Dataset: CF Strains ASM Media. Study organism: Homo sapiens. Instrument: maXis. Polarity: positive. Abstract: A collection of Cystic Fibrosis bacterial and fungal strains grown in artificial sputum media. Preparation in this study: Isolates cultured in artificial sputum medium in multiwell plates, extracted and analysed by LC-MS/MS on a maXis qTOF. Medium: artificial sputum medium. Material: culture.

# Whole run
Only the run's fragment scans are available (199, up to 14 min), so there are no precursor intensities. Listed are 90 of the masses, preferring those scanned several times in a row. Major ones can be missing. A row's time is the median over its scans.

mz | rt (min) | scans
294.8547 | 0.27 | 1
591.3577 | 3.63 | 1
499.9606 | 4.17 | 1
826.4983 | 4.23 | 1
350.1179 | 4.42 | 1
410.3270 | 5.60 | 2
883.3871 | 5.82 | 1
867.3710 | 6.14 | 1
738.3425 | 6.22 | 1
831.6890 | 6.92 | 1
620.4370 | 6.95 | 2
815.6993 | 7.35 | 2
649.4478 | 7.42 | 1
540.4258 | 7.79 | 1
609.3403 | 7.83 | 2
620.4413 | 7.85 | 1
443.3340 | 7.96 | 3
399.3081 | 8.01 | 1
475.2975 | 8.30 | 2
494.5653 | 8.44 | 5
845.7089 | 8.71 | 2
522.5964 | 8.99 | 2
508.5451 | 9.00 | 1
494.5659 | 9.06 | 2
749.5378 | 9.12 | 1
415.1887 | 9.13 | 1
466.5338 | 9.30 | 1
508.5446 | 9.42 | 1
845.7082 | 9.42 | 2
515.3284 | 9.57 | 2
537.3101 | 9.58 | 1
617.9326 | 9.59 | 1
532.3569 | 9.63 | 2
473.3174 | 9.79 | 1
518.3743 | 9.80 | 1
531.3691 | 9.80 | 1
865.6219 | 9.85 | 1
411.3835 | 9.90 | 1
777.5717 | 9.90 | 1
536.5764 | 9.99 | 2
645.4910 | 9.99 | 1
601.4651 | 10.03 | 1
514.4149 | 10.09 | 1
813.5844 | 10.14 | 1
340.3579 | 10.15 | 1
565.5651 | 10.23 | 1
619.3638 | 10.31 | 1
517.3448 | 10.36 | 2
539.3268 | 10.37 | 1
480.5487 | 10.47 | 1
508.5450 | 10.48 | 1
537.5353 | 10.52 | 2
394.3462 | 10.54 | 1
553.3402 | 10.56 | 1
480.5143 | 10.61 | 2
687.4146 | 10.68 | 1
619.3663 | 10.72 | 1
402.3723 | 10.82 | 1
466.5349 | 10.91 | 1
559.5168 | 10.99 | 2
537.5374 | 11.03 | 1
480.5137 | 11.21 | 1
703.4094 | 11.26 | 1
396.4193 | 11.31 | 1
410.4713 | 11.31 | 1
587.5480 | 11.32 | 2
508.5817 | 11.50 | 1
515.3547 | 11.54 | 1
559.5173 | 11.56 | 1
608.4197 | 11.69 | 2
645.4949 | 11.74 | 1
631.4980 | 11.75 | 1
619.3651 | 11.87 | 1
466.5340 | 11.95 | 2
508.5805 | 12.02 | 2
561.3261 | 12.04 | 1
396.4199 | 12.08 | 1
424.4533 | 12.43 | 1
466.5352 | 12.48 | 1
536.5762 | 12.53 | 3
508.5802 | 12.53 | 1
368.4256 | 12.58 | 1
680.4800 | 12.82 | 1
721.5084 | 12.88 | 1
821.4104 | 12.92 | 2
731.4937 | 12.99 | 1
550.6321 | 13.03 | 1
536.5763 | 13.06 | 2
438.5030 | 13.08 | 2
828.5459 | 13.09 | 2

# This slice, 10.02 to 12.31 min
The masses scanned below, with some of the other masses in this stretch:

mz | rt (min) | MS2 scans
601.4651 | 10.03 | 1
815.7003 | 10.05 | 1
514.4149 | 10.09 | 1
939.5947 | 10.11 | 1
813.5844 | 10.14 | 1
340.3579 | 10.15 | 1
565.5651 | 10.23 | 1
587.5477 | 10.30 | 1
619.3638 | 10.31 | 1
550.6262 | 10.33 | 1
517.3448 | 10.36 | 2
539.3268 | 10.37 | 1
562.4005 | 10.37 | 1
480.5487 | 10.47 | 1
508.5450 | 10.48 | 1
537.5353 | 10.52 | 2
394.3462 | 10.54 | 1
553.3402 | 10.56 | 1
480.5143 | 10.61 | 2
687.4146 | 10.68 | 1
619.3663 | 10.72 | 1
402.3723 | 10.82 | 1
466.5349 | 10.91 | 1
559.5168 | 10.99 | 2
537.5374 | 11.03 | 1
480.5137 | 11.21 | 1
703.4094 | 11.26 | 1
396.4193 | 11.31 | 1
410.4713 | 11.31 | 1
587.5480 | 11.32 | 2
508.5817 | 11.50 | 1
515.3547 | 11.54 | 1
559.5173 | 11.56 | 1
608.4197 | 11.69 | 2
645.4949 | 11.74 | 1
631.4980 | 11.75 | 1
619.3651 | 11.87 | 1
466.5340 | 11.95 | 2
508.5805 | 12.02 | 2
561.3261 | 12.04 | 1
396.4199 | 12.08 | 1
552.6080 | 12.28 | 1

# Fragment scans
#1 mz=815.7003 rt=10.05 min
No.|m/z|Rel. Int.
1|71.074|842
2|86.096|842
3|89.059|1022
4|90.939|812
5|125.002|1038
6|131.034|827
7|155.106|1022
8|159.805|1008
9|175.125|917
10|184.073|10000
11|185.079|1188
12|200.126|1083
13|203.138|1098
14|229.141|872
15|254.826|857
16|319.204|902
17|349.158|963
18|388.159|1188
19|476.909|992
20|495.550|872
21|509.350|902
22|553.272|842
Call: [M+H]+ of SM 42:1;O2, C47H95N2O6P (rule-based lipid annotation). Only the total of carbons and double bonds is known.
Peak assignments: 86.096: C5H12N+; 155.106: C9H15O2+; 184.073: C5H15NO4P+; 203.138: C9H19N2O3+; 495.550: C34H71O+

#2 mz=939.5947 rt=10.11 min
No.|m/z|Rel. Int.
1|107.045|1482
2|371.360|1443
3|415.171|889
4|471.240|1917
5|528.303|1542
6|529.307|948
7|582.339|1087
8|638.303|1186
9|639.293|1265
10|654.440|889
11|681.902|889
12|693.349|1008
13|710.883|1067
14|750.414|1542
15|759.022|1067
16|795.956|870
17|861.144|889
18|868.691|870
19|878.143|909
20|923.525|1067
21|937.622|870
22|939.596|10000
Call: Tentative composition C56H84NaO10+. Another ion of the same compound would help confirm this.

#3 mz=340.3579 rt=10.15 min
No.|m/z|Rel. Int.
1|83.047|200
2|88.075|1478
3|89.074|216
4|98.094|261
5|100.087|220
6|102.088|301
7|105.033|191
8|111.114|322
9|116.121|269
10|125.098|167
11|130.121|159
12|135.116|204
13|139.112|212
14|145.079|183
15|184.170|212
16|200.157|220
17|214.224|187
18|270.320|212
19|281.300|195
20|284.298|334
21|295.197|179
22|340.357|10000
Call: Tentative composition C22H46NO+.

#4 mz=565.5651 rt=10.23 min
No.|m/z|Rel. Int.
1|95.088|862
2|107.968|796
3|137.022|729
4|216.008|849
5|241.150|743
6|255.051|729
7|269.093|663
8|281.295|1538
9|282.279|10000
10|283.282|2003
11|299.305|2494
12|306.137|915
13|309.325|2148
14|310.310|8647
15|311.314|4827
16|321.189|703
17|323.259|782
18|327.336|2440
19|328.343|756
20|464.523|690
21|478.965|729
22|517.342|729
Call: Likely N-[2-(hexadecanoylamino)ethyl]octadecanamide, CCCCCCCCCCCCCCCCCC(=O)NCCNC(=O)CCCCCCCCCCCCCCC or a close isomer (C36H72N2O2, [M+H]+).
Peak assignments: 281.295: C18H37N2+; 282.279: C18H36NO+; 299.305: C18H39N2O+; 309.325: C20H41N2+; 310.310: C20H40NO+; 327.336: C20H43N2O+; 464.523: C32H66N+

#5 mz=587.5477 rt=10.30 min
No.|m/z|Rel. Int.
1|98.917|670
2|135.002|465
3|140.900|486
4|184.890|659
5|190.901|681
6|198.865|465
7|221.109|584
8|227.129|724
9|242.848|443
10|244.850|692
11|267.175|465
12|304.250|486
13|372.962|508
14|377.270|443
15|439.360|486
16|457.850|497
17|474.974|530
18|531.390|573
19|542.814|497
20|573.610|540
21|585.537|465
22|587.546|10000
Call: Elutes with scan 4, and the two masses fit one molecule, C36H72N2O2, as [M+H]+ there and [M+Na]+ here. That would make the ion C36H72N2NaO2+.

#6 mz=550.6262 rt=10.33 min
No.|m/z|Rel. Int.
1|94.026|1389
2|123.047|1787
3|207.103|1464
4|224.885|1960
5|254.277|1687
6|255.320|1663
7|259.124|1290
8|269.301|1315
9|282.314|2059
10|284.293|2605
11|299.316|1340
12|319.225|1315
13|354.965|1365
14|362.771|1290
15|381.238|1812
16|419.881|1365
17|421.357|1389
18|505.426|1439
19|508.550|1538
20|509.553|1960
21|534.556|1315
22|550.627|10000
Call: Tentative composition C38H80N+. A better scan would help confirm this. Much of the strong signal is not assigned to this ion.

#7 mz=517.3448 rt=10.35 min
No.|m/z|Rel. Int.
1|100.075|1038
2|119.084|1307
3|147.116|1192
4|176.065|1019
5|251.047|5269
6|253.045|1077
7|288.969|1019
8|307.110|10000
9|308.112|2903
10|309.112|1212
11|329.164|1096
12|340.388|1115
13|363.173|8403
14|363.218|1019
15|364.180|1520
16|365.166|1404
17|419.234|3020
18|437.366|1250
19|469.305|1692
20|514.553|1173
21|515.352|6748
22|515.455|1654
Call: C31H50O4P+; most likely C31H49O4P as [M+H]+. No structure assigned. A better scan would help confirm this.
Ranked candidates for C31H49O4P [M+H]+: 13% CC(C)OP(=O)(Oc1ccc(C(C)(C)C)cc1C(C)(C)C)Oc1ccc(C(C)(C)C)cc1C(C)(C)C (in silico); 6% CCCOP(=O)(Oc1ccc(C(C)(C)C)cc1C(C)(C)C)Oc1ccc(C(C)(C)C)cc1C(C)(C)C (in silico); 81% other
Peak assignments: 119.084: C9H11+; 147.116: C11H15+; 251.047: C12H12O4P+; 307.110: C16H20O4P+; 363.173: C20H28O4P+; 419.234: C24H36O4P+

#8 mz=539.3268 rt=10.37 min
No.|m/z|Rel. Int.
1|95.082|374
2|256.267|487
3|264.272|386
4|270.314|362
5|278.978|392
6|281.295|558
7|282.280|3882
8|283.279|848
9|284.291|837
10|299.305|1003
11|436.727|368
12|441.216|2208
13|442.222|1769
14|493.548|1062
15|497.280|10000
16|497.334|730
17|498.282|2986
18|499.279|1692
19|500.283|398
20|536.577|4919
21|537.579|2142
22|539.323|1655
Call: Appears at about the same time as scan 7, and together they fit one molecule, C31H49O4P, as [M+H]+ there and [M+Na]+ here. So this ion is probably C31H49NaO4P+.

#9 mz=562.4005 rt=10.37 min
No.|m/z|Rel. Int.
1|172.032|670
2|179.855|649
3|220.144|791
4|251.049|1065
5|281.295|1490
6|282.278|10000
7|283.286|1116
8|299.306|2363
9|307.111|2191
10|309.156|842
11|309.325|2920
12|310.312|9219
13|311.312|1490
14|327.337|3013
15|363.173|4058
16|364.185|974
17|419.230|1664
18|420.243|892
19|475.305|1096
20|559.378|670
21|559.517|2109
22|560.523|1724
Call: Tentative composition C33H57NO4P+.
Ranked candidates for C33H53O4P [M+NH4]+: 12% bis(2,4-ditert-butylphenyl) pentyl phosphate, CCCCCOP(=O)(Oc1ccc(C(C)(C)C)cc1C(C)(C)C)Oc1ccc(C(C)(C)C)cc1C(C)(C)C; 88% other
Peak assignments: 282.278: C18H36NO+; 310.312: C20H40NO+; 363.173: C20H28O4P+

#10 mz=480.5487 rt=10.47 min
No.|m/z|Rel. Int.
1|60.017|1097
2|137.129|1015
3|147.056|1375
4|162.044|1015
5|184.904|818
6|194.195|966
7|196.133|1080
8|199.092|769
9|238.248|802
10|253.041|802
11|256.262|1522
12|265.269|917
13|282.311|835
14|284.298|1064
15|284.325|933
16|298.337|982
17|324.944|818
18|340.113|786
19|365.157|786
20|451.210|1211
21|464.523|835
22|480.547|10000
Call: Tentative composition C33H70N+. A better scan would help confirm this.

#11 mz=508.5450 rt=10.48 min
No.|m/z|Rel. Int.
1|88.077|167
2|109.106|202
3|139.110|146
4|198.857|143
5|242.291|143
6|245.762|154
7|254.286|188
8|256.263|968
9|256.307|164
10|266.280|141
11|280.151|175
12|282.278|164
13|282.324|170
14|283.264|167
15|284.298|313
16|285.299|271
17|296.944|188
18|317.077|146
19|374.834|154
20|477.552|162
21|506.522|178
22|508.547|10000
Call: Tentative composition C34H70NO+.

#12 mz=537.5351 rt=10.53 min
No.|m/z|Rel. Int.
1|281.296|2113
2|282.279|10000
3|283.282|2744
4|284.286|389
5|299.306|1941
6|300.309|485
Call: Tentatively N-[2-(hexadecanoylamino)ethyl]hexadecanamide, CCCCCCCCCCCCCCCC(=O)NCCNC(=O)CCCCCCCCCCCCCCC or a related isomer (C34H68N2O2, [M+H]+). Likely class: Fatty Acyls.
Peak assignments: 281.296: C18H37N2+; 282.279: C18H36NO+; 299.306: C18H39N2O+

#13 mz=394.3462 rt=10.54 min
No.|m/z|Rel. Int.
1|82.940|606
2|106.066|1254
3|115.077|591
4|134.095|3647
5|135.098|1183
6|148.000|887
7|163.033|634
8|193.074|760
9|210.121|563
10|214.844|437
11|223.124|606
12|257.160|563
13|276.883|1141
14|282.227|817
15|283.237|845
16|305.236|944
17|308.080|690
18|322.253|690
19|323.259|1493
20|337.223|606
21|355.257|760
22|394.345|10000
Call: C28H44N+; most likely C28H43N as [M+H]+. No structure assigned.

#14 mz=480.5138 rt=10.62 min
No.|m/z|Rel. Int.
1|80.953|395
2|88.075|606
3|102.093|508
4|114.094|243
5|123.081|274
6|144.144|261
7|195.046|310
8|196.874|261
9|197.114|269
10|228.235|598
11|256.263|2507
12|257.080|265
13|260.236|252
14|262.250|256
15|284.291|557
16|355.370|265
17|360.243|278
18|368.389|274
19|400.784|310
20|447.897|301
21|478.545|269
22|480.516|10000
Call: Tentative composition C32H66NO+.

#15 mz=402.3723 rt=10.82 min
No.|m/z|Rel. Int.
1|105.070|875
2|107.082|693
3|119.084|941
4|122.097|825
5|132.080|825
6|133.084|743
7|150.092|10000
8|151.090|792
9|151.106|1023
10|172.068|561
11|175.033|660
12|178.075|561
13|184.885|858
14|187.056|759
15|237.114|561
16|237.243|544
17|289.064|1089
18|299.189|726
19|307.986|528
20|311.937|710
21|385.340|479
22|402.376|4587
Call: Formula candidates: C27H48NO+, score 0.33. Fragments with one fitting formula: 122.097 C8H12N+, 105.070 C8H9+.

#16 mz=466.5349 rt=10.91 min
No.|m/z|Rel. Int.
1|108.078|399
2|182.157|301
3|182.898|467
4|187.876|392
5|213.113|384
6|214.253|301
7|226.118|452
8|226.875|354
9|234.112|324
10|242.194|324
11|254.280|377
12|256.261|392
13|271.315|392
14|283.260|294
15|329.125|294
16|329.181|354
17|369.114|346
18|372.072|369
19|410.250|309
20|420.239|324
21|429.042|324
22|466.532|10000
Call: Tentative composition C32H68N+.

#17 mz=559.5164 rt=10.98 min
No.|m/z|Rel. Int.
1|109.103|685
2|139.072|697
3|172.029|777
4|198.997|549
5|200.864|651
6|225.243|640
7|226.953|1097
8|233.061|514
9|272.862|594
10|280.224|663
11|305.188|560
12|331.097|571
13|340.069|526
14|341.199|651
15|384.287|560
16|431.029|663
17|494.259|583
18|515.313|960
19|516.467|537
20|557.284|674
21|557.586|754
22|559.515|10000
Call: Tentative composition C34H68N2NaO2+. Another ion of the same compound would help confirm this.

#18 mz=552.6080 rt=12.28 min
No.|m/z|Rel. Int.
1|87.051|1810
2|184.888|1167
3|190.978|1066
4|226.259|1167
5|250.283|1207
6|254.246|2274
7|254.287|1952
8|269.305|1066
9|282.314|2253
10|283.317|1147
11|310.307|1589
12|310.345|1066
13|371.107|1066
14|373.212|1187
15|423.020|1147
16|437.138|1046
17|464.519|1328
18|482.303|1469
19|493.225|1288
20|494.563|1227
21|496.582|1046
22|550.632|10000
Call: Tentative composition C37H78NO+. Much of the strong signal is not assigned to this ion.

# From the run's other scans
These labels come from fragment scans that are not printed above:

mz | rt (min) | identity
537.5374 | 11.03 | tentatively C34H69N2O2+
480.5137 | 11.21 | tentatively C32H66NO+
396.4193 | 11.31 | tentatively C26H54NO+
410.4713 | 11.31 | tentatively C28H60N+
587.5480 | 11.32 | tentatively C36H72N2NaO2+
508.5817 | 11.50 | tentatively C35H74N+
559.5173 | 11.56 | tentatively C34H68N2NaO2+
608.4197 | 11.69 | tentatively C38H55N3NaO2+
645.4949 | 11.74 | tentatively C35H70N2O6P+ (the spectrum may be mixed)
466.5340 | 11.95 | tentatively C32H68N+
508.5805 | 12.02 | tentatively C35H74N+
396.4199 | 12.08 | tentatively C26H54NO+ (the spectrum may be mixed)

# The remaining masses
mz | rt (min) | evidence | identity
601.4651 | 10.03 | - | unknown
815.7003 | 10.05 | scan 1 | SM 42:1;O2, C47H95N2O6P [M+H]+
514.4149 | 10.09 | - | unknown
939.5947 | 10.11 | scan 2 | tentatively C56H84NaO10+
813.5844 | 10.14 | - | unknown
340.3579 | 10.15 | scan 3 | tentatively C22H46NO+
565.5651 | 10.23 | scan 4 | likely N-[2-(hexadecanoylamino)ethyl]octadecanamide or an isomer, C36H72N2O2 [M+H]+, usually a lab contaminant
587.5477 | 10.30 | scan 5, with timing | probably [M+Na]+ of the molecule that gives 565.5651 (likely N-[2-(hexadecanoylamino)ethyl]octadecanamide or an isomer), usually a lab contaminant
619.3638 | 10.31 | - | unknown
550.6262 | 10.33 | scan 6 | tentatively C38H80N+ (the spectrum may be mixed)
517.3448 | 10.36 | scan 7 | probably C31H49O4P [M+H]+
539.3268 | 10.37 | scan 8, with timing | probably [M+Na]+ of the molecule that gives 517.3448 (C31H49O4P)
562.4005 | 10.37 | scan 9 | tentatively C33H57NO4P+
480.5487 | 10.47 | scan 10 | tentatively C33H70N+
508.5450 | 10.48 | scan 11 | tentatively C34H70NO+
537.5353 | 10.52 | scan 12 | tentatively N-[2-(hexadecanoylamino)ethyl]hexadecanamide or an isomer, C34H68N2O2 [M+H]+, usually a lab contaminant
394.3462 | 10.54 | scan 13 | probably C28H43N [M+H]+
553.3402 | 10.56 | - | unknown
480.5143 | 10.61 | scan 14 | tentatively C32H66NO+
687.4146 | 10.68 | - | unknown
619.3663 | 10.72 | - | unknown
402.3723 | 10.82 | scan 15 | unknown
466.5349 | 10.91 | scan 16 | tentatively C32H68N+
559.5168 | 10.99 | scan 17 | tentatively C34H68N2NaO2+
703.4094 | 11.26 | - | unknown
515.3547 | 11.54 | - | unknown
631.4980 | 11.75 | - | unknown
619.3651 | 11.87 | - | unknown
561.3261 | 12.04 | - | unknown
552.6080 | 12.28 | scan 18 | tentatively C37H78NO+ (the spectrum may be mixed)

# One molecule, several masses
- At 10.23 min, 2 masses probably come from one molecule, likely N-[2-(hexadecanoylamino)ethyl]octadecanamide or an isomer (C36H72N2O2), usually a lab contaminant: 565.5651 [M+H]+ and 587.5477 [M+Na]+.
- At 10.36 min, 2 masses probably come from one molecule, C31H49O4P: 517.3448 [M+H]+ and 539.3268 [M+Na]+.